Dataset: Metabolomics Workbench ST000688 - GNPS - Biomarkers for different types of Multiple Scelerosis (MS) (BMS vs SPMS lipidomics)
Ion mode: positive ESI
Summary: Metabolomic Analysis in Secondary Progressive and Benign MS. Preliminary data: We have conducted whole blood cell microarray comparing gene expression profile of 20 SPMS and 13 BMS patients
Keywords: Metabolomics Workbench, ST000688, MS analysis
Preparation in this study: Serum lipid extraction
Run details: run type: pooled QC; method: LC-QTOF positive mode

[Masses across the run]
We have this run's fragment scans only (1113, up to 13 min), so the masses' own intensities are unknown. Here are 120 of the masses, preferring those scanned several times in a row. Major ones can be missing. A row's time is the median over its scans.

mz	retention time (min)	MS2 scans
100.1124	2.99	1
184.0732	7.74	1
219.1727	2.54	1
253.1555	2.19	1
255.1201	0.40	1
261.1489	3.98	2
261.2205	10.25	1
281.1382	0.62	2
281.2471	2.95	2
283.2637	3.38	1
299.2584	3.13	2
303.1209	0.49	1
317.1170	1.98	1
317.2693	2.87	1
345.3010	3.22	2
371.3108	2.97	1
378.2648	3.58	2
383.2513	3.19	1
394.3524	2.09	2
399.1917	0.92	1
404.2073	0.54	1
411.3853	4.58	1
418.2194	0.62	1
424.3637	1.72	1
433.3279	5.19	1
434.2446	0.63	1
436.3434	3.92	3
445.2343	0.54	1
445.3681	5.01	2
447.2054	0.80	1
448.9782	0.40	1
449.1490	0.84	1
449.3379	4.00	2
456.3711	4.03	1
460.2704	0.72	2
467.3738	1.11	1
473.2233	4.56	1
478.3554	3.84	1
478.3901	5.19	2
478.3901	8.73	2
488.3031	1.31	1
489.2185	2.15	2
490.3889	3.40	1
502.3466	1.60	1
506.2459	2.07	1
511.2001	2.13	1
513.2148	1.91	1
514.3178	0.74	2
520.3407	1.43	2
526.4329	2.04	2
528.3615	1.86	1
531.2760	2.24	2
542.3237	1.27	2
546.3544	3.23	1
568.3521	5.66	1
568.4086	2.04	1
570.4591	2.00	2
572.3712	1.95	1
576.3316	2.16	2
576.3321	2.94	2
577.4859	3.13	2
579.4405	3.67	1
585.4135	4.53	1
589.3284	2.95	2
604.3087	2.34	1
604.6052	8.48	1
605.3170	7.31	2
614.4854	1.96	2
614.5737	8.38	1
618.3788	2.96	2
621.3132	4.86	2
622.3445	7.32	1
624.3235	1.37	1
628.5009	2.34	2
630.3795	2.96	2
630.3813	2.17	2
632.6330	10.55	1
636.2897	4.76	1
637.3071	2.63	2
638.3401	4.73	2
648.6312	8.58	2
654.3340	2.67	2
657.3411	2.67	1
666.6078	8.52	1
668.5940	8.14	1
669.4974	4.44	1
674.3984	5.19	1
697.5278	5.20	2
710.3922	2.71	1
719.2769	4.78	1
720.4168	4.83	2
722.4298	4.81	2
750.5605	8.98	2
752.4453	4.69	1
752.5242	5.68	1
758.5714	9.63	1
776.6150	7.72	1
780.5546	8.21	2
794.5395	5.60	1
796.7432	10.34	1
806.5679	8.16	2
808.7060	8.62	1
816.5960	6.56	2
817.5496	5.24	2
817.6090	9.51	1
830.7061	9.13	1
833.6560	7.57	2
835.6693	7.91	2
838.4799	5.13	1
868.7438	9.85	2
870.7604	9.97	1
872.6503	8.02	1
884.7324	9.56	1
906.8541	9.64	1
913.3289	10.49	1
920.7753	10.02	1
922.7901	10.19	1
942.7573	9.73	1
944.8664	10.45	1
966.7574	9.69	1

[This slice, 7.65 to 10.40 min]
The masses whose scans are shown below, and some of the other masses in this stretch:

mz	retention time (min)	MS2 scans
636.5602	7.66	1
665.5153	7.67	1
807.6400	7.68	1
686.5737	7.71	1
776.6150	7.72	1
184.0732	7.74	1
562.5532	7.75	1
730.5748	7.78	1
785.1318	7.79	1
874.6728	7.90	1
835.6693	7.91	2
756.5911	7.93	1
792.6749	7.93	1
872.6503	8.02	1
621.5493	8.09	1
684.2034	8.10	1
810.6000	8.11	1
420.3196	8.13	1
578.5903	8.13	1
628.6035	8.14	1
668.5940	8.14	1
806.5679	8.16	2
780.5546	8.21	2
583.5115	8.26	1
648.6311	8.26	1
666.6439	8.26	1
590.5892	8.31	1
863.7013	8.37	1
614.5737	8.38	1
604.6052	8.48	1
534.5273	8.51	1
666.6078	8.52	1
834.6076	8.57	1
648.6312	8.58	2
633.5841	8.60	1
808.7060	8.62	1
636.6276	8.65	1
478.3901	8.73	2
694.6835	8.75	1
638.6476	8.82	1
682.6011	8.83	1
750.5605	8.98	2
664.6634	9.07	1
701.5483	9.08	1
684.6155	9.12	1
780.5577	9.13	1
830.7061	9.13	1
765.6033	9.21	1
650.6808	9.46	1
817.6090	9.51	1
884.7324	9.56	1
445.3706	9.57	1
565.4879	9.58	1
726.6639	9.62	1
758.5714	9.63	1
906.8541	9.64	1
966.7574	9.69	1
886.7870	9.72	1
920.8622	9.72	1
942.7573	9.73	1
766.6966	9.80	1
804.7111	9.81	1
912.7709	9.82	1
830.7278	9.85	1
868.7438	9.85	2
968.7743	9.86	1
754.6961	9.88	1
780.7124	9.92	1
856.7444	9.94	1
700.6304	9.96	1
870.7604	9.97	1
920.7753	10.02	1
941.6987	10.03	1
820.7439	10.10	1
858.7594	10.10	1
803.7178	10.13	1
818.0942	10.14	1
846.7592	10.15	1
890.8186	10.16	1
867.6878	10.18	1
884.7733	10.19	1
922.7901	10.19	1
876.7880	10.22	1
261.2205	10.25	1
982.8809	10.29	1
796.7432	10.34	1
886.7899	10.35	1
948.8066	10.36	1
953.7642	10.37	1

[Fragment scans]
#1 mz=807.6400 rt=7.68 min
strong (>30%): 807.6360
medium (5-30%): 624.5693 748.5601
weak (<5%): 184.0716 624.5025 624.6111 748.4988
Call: Likely the lipid SM 40:2;O2 (C45H89N2O6P, [M+Na]+). Estimated probability 0.79.
Annotated peaks:
  807.6360 C45H89N2NaO6P+ (precursor)
  748.5601 C42H80NNaO6P+ loss of C3H9N
  624.6111 C43H78NO+

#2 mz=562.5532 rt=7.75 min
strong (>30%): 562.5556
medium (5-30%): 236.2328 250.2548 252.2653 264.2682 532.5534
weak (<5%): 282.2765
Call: The ion is C37H72NO2+. This scan alone may not settle the call.

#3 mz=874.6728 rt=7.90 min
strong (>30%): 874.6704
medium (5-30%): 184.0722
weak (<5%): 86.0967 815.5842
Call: Ion C52H93NO7P+, likely [M+H]+ of C52H92NO7P; structure open. Estimated probability 0.84. Class: Glycerophospholipids.
Annotated peaks:
  874.6704 C52H93NO7P+ (precursor)
  184.0722 C5H15NO4P+
  86.0967 C5H12N+

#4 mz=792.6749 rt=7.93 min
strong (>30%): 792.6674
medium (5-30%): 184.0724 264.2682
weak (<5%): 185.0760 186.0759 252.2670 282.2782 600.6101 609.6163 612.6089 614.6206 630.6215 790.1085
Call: Neutral losses: C6H10O5 to 630.6215, C6H12O6 to 612.6089.

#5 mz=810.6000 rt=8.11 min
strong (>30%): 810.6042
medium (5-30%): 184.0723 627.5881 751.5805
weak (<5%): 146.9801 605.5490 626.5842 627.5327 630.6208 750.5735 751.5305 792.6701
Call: Tentatively the lipid PC 38:4 (C46H84NO8P, [M+H]+). This scan alone may not settle the call. Estimated probability 0.62.
Annotated peaks:
  810.6042 C46H85NO8P+ (precursor)
  751.5305 C43H76O8P+ loss of C3H9N
  750.5735 C44H81NO6P+ loss of C2H4O2
  627.5327 C41H71O4+
  626.5842 C42H76NO2+
  605.5490 C39H73O4+
  184.0723 C5H15NO4P+

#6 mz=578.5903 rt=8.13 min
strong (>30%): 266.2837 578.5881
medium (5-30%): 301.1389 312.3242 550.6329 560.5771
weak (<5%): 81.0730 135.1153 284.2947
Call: Ion C38H76NO2+, likely [M+H-H2O]+ of C38H77NO3; structure open. Estimated probability 0.77.
Annotated peaks:
  578.5881 C38H76NO2+ (precursor)
  560.5771 C38H74NO+ loss of H2O
  312.3242 C20H42NO+
  284.2947 C18H38NO+
  266.2837 C18H36N+
  135.1153 C10H15+
Possible structures for C38H75NO2 [M+H]+ (probability):
  N-[(E,2S,3R)-3-hydroxyoctadec-4-en-2-yl]icosanamide, CCCCCCCCCCCCCC=CC(O)C(C)NC(=O)CCCCCCCCCCCCCCCCCCC (0.06)
  none of these (0.94)

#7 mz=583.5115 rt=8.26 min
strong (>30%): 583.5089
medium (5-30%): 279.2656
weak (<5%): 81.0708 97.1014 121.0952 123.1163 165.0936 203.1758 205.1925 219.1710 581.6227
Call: Low-mass fragments fit 123.1163 C9H15+, 97.1014 C7H13+, 81.0708 C6H9+.

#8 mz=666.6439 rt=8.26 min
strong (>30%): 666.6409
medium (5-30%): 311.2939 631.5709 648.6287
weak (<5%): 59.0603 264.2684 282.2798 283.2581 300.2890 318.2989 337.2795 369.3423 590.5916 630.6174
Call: Tentatively the lipid Cer 42:1;O3 (C42H83NO4, [M+H]+). Estimated probability 0.50.
Annotated peaks:
  666.6409 C42H84NO4+ (precursor)
  648.6287 C42H82NO3+ loss of H2O
  630.6174 C42H80NO2+ loss of 2 H2O
  318.2989 C18H40NO3+
  311.2939 C20H39O2+
  300.2890 C18H38NO2+
  282.2798 C18H36NO+
  264.2684 C18H34N+

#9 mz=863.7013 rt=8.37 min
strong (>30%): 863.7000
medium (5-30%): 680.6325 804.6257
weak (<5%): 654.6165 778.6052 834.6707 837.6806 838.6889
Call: Ion C49H97N2NaO6P+, likely [M+Na]+ of C49H97N2O6P; structure open. Estimated probability 0.88. Class: Sphingolipids. This scan alone may not settle the call.
Annotated peaks:
  863.7000 C49H97N2NaO6P+ (precursor)
  834.6707 C48H94NNaO6P+ loss of CH3N
  804.6257 C46H88NNaO6P+ loss of C3H9N
  778.6052 C44H86NNaO6P+ loss of C5H11N

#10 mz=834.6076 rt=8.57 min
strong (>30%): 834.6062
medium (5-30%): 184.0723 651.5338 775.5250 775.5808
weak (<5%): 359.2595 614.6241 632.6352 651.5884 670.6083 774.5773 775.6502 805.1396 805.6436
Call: Neutral losses: C3H9N to 775.5250, C2H4O2 to 774.5773.

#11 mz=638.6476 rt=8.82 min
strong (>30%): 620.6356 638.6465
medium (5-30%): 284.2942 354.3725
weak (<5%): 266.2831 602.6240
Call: Likely the lipid Cer 41:0;O2 (C41H83NO3, [M+H]+). Estimated probability 0.82.
Annotated peaks:
  638.6465 C41H84NO3+ (precursor)
  620.6356 C41H82NO2+ loss of H2O
  602.6240 C41H80NO+ loss of 2 H2O
  354.3725 C23H48NO+
  284.2942 C18H38NO+
  266.2831 C18H36N+

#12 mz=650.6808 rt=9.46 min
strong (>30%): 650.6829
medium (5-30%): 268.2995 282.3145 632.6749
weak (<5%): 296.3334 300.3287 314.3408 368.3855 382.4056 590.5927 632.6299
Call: Ion C43H88NO2+, likely [M+H]+ of C43H87NO2; structure open.

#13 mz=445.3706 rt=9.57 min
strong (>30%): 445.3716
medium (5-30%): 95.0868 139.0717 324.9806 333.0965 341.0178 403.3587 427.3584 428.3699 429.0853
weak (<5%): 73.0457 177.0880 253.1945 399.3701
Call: Neutral losses: H2O to 427.3584, C2H2O to 403.3587.

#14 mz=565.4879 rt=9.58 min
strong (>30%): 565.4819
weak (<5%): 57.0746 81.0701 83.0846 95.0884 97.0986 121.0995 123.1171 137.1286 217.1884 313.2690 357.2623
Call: Tentative composition C35H65O5+. Estimated probability 0.59.
Annotated peaks:
  565.4819 C35H65O5+ (precursor)
  357.2623 C20H37O5+
  123.1171 C9H15+
  121.0995 C9H13+
  83.0846 C6H11+
  81.0701 C6H9+

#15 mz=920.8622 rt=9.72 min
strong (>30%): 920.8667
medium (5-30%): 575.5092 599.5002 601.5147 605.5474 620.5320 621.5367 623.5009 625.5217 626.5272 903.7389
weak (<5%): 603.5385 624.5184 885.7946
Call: Tentative composition C58H114NO6+.

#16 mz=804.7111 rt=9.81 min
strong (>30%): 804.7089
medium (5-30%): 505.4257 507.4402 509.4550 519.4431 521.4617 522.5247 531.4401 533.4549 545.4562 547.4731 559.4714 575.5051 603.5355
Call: The ion is C50H94NO6+. Estimated probability 0.98. Class: Glycerolipids.
Annotated peaks:
  804.7089 C50H94NO6+ (precursor)
  603.5355 C39H71O4+
  575.5051 C37H67O4+
  559.4714 C36H63O4+
  547.4731 C35H63O4+
  545.4562 C35H61O4+
  533.4549 C34H61O4+
  531.4401 C34H59O4+
  522.5247 C34H68NO2+
  519.4431 C33H59O4+
  509.4550 C32H61O4+
  507.4402 C32H59O4+
  505.4257 C32H57O4+

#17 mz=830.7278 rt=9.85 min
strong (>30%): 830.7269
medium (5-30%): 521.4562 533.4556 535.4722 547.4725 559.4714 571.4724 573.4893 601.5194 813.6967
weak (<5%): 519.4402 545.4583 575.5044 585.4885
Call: Lipid: TG 49:4 (C52H92O6, [M+NH4]+).
Annotated peaks:
  830.7269 C52H96NO6+ (precursor)
  813.6967 C52H93O6+ loss of NH3
  601.5194 C39H69O4+
  585.4885 C38H65O4+
  575.5044 C37H67O4+
  573.4893 C37H65O4+
  571.4724 C37H63O4+
  559.4714 C36H63O4+
  547.4725 C35H63O4+
  545.4583 C35H61O4+
  535.4722 C34H63O4+
  533.4556 C34H61O4+
  521.4562 C33H61O4+
  519.4402 C33H59O4+

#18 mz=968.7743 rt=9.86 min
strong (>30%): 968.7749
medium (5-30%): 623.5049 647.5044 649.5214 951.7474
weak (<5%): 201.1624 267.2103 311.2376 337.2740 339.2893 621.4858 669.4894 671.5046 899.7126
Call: triacylglycerol; TG 60:12; C63H98O6; [M+NH4]+. Sum composition; the individual chains are not resolved.
Annotated peaks:
  968.7749 C63H102NO6+ (precursor)
  951.7474 C63H99O6+ loss of NH3
  899.7126 C59H95O6+ loss of C4H7N
  671.5046 C45H67O4+
  669.4894 C45H65O4+
  649.5214 C43H69O4+
  647.5044 C43H67O4+
  623.5049 C41H67O4+
  621.4858 C41H65O4+
  339.2893 C21H39O3+
  337.2740 C21H37O3+
  311.2376 C22H31O+
  267.2103 C20H27+
  201.1624 C15H21+

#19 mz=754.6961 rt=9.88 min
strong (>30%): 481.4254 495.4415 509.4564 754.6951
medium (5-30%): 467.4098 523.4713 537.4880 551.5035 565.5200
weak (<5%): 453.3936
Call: Lipid: TG 43:0 (C46H88O6, [M+NH4]+).
Annotated peaks:
  754.6951 C46H92NO6+ (precursor)
  565.5200 C36H69O4+
  551.5035 C35H67O4+
  537.4880 C34H65O4+
  523.4713 C33H63O4+
  509.4564 C32H61O4+
  495.4415 C31H59O4+
  481.4254 C30H57O4+
  467.4098 C29H55O4+
  453.3936 C28H53O4+

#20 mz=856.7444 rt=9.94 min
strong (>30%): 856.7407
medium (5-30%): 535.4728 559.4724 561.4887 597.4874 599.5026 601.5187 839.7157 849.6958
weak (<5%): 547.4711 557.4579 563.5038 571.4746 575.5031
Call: Lipid: TG 51:5 (C54H94O6, [M+NH4]+).
Annotated peaks:
  856.7407 C54H98NO6+ (precursor)
  839.7157 C54H95O6+ loss of NH3
  601.5187 C39H69O4+
  599.5026 C39H67O4+
  597.4874 C39H65O4+
  575.5031 C37H67O4+
  571.4746 C37H63O4+
  563.5038 C36H67O4+
  561.4887 C36H65O4+
  559.4724 C36H63O4+
  557.4579 C36H61O4+
  547.4711 C35H63O4+
  535.4728 C34H63O4+

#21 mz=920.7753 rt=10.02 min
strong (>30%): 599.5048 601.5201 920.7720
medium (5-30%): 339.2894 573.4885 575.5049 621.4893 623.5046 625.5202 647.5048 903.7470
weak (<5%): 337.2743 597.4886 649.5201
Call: Level 3: TG 56:8 | C59H98O6 | [M+NH4]+.
Annotated peaks:
  920.7720 C59H102NO6+ (precursor)
  903.7470 C59H99O6+ loss of NH3
  649.5201 C43H69O4+
  647.5048 C43H67O4+
  625.5202 C41H69O4+
  623.5046 C41H67O4+
  621.4893 C41H65O4+
  601.5201 C39H69O4+
  599.5048 C39H67O4+
  597.4886 C39H65O4+
  575.5049 C37H67O4+
  573.4885 C37H65O4+
  339.2894 C21H39O3+
  337.2743 C21H37O3+

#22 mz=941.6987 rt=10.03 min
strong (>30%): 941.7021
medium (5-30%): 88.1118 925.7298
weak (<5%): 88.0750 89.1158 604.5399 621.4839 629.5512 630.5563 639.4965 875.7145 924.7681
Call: Appears at about the same time as scan 21, and the two masses fit one molecule, C59H98O6, as [M+NH4]+ there and [M+K]+ here. That would make the ion C59H98KO6+.

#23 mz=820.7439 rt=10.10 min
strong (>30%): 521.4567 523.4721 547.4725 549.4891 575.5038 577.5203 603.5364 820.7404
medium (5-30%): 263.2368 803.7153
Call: Lipid: TG 48:2 (C51H94O6, [M+NH4]+).
Annotated peaks:
  820.7404 C51H98NO6+ (precursor)
  803.7153 C51H95O6+ loss of NH3
  603.5364 C39H71O4+
  577.5203 C37H69O4+
  575.5038 C37H67O4+
  549.4891 C35H65O4+
  547.4725 C35H63O4+
  523.4721 C33H63O4+
  521.4567 C33H61O4+
  263.2368 C18H31O+

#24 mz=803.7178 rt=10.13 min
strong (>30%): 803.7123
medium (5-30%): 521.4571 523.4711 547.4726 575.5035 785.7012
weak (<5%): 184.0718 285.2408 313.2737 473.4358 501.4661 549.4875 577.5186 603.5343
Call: Appears at about the same time as scan 23, and together they fit one molecule, C51H94O6, as [M+NH4]+ there and [M+H]+ here. That would make the ion C51H95O6+.
Annotated peaks:
  803.7123 C51H95O6+ (precursor)
  785.7012 C51H93O5+ loss of H2O
  603.5343 C39H71O4+
  577.5186 C37H69O4+
  575.5035 C37H67O4+
  549.4875 C35H65O4+
  547.4726 C35H63O4+
  523.4711 C33H63O4+
  521.4571 C33H61O4+
  501.4661 C34H61O2+
  473.4358 C32H57O2+
  313.2737 C19H37O3+
  285.2408 C17H33O3+

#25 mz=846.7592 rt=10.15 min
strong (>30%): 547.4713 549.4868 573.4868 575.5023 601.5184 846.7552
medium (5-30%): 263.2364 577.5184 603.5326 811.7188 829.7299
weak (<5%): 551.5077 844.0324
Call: [M+NH4]+ of TG 50:3, C53H96O6 (rule-based lipid annotation).
Annotated peaks:
  846.7552 C53H100NO6+ (precursor)
  829.7299 C53H97O6+ loss of NH3
  811.7188 C53H95O5+ loss of H2O + NH3
  603.5326 C39H71O4+
  601.5184 C39H69O4+
  577.5184 C37H69O4+
  575.5023 C37H67O4+
  573.4868 C37H65O4+
  549.4868 C35H65O4+
  547.4713 C35H63O4+
  263.2364 C18H31O+

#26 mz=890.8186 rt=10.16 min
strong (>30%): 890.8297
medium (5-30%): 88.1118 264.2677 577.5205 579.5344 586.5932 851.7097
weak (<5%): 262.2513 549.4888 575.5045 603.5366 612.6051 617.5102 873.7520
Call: Tentative composition C56H108NO6+. Estimated probability 0.83.
Annotated peaks:
  612.6051 C42H78NO+
  603.5366 C39H71O4+
  586.5932 C40H76NO+
  579.5344 C37H71O4+
  577.5205 C37H69O4+
  575.5045 C37H67O4+
  549.4888 C35H65O4+
  264.2677 C18H34N+
  262.2513 C18H32N+

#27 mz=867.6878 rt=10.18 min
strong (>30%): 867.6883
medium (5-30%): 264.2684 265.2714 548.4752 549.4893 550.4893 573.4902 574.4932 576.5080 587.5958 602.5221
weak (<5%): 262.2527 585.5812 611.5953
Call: Elutes with scan 25, and together they fit one molecule, C53H96O6, as [M+NH4]+ there and [M+K]+ here. So this ion is probably C53H96KO6+.
Annotated peaks:
  867.6883 C53H96KO6+ (precursor)
  611.5953 C39H79O4+
  585.5812 C37H77O4+
  573.4902 C37H65O4+
  549.4893 C35H65O4+

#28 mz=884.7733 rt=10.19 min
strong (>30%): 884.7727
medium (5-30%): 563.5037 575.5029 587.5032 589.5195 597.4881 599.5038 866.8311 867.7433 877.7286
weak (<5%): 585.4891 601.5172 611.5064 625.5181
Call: Lipid: TG 53:5 (C56H98O6, [M+NH4]+).
Annotated peaks:
  884.7727 C56H102NO6+ (precursor)
  867.7433 C56H99O6+ loss of NH3
  625.5181 C41H69O4+
  611.5064 C40H67O4+
  601.5172 C39H69O4+
  599.5038 C39H67O4+
  597.4881 C39H65O4+
  589.5195 C38H69O4+
  587.5032 C38H67O4+
  585.4891 C38H65O4+
  575.5029 C37H67O4+
  563.5037 C36H67O4+

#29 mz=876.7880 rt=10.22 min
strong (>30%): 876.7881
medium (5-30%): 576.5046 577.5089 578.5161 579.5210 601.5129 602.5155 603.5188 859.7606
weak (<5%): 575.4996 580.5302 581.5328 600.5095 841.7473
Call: Neutral losses: NH3 to 859.7606, H2O + NH3 to 841.7473.

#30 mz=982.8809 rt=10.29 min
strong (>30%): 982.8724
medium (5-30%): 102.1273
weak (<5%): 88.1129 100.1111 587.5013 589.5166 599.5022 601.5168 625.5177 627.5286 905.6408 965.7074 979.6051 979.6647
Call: The ion is C63H116NO6+. Estimated probability 1.00. Class: Glycerolipids.
Annotated peaks:
  982.8724 C63H116NO6+ (precursor)
  627.5286 C41H71O4+
  625.5177 C41H69O4+
  601.5168 C39H69O4+
  599.5022 C39H67O4+
  589.5166 C38H69O4+
  587.5013 C38H67O4+

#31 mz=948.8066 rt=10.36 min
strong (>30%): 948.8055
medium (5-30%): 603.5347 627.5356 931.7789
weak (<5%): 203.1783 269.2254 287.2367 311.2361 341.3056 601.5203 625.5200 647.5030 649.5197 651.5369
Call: triacylglycerol; TG 58:8; C61H102O6; [M+NH4]+.
Annotated peaks:
  948.8055 C61H106NO6+ (precursor)
  931.7789 C61H103O6+ loss of NH3
  651.5369 C43H71O4+
  649.5197 C43H69O4+
  647.5030 C43H67O4+
  627.5356 C41H71O4+
  625.5200 C41H69O4+
  603.5347 C39H71O4+
  601.5203 C39H69O4+
  341.3056 C21H41O3+
  311.2361 C22H31O+
  287.2367 C20H31O+
  269.2254 C20H29+
  203.1783 C15H23+

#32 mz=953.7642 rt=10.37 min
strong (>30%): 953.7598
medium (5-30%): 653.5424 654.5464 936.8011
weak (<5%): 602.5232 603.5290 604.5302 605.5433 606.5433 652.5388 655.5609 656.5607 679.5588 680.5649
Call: Comes out with scan 31, and together they fit one molecule, C61H102O6, as [M+NH4]+ there and [M+Na]+ here. That would make the ion C61H102NaO6+.

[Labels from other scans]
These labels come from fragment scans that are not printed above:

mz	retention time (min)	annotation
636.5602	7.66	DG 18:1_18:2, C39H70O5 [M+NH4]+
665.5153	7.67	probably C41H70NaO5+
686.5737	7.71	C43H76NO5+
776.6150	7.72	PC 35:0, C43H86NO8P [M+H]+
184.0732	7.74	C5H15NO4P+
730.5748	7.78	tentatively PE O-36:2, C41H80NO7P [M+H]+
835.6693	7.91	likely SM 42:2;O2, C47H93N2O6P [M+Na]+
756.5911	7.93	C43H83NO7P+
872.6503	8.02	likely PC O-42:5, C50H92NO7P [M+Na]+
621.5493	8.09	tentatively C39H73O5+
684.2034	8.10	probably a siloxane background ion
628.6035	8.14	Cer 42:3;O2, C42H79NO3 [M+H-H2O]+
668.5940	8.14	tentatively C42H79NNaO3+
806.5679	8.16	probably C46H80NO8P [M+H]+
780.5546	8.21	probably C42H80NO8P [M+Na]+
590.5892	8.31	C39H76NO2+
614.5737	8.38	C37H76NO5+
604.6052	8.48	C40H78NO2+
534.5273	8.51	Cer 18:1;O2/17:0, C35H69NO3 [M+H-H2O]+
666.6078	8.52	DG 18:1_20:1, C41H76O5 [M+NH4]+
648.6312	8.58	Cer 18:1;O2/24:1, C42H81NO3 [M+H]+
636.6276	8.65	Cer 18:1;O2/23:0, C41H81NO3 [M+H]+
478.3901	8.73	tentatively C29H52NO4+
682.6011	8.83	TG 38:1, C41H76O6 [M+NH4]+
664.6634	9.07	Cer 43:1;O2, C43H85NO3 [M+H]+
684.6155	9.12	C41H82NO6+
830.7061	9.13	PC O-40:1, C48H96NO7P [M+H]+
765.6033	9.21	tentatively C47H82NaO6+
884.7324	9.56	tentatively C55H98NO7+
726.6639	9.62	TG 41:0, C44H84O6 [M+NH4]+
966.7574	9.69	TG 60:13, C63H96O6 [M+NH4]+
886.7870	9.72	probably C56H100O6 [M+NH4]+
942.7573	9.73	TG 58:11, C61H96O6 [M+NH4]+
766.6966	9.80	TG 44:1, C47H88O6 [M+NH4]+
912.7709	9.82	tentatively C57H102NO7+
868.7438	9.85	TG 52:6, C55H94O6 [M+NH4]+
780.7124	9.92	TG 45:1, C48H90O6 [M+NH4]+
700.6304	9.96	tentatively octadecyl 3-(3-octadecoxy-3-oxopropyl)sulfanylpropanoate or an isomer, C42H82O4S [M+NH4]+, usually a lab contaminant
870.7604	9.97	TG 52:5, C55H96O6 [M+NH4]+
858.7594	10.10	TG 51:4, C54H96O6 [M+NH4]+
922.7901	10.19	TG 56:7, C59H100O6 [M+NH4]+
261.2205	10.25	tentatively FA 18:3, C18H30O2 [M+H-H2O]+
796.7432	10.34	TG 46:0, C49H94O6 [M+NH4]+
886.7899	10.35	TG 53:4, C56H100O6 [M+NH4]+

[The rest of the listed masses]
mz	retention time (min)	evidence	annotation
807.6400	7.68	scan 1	likely SM 40:2;O2, C45H89N2O6P [M+Na]+
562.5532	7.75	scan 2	probably C37H72NO2+
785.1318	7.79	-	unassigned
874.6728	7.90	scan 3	probably C52H92NO7P [M+H]+
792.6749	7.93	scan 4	unassigned
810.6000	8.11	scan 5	tentatively PC 38:4, C46H84NO8P [M+H]+
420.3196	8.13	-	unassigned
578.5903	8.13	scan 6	probably C38H77NO3 [M+H-H2O]+
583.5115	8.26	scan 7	unassigned
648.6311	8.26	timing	probably [M+H-H2O]+ of the molecule that gives 666.6439 (tentatively Cer 42:1;O3)
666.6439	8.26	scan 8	tentatively Cer 42:1;O3, C42H83NO4 [M+H]+
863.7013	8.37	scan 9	probably C49H97N2O6P [M+Na]+
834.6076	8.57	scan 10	unassigned
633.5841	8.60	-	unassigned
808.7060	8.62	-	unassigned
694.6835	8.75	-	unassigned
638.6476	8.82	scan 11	likely Cer 41:0;O2, C41H83NO3 [M+H]+
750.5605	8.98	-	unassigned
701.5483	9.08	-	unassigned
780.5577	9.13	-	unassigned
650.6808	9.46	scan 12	probably C43H87NO2 [M+H]+
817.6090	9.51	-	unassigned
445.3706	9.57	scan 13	unassigned
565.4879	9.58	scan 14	tentatively C35H65O5+
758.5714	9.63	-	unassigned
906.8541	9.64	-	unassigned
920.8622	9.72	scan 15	tentatively C58H114NO6+
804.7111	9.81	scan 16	C50H94NO6+
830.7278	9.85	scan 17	TG 49:4, C52H92O6 [M+NH4]+
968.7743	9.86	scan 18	TG 60:12, C63H98O6 [M+NH4]+
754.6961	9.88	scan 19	TG 43:0, C46H88O6 [M+NH4]+
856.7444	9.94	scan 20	TG 51:5, C54H94O6 [M+NH4]+
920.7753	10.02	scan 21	TG 56:8, C59H98O6 [M+NH4]+
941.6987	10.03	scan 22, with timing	probably [M+K]+ of the molecule that gives 920.7753 (TG 56:8)
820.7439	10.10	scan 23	TG 48:2, C51H94O6 [M+NH4]+
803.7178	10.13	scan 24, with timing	probably [M+H]+ of the molecule that gives 820.7439 (TG 48:2)
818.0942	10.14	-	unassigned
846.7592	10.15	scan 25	TG 50:3, C53H96O6 [M+NH4]+
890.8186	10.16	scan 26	tentatively C56H108NO6+
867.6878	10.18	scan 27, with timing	probably [M+K]+ of the molecule that gives 846.7592 (TG 50:3)
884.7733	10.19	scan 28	TG 53:5, C56H98O6 [M+NH4]+
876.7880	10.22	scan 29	unassigned
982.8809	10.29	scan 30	C63H116NO6+
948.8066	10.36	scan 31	TG 58:8, C61H102O6 [M+NH4]+
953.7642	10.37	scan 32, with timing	probably [M+Na]+ of the molecule that gives 948.8066 (TG 58:8)

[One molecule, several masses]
- At 8.26 min, 2 masses probably come from one molecule, tentatively Cer 42:1;O3 (C42H83NO4): 666.6439 [M+H]+ and 648.6311 [M+H-H2O]+.
- At 10.02 min, 2 masses probably come from one molecule, TG 56:8 (C59H98O6): 920.7753 [M+NH4]+ and 941.6987 [M+K]+.
- At 10.10 min, 2 masses probably come from one molecule, TG 48:2 (C51H94O6): 820.7439 [M+NH4]+ and 803.7178 [M+H]+.
- At 10.15 min, 2 masses probably come from one molecule, TG 50:3 (C53H96O6): 846.7592 [M+NH4]+ and 867.6878 [M+K]+.
- At 10.36 min, 2 masses probably come from one molecule, TG 58:8 (C61H102O6): 948.8066 [M+NH4]+ and 953.7642 [M+Na]+.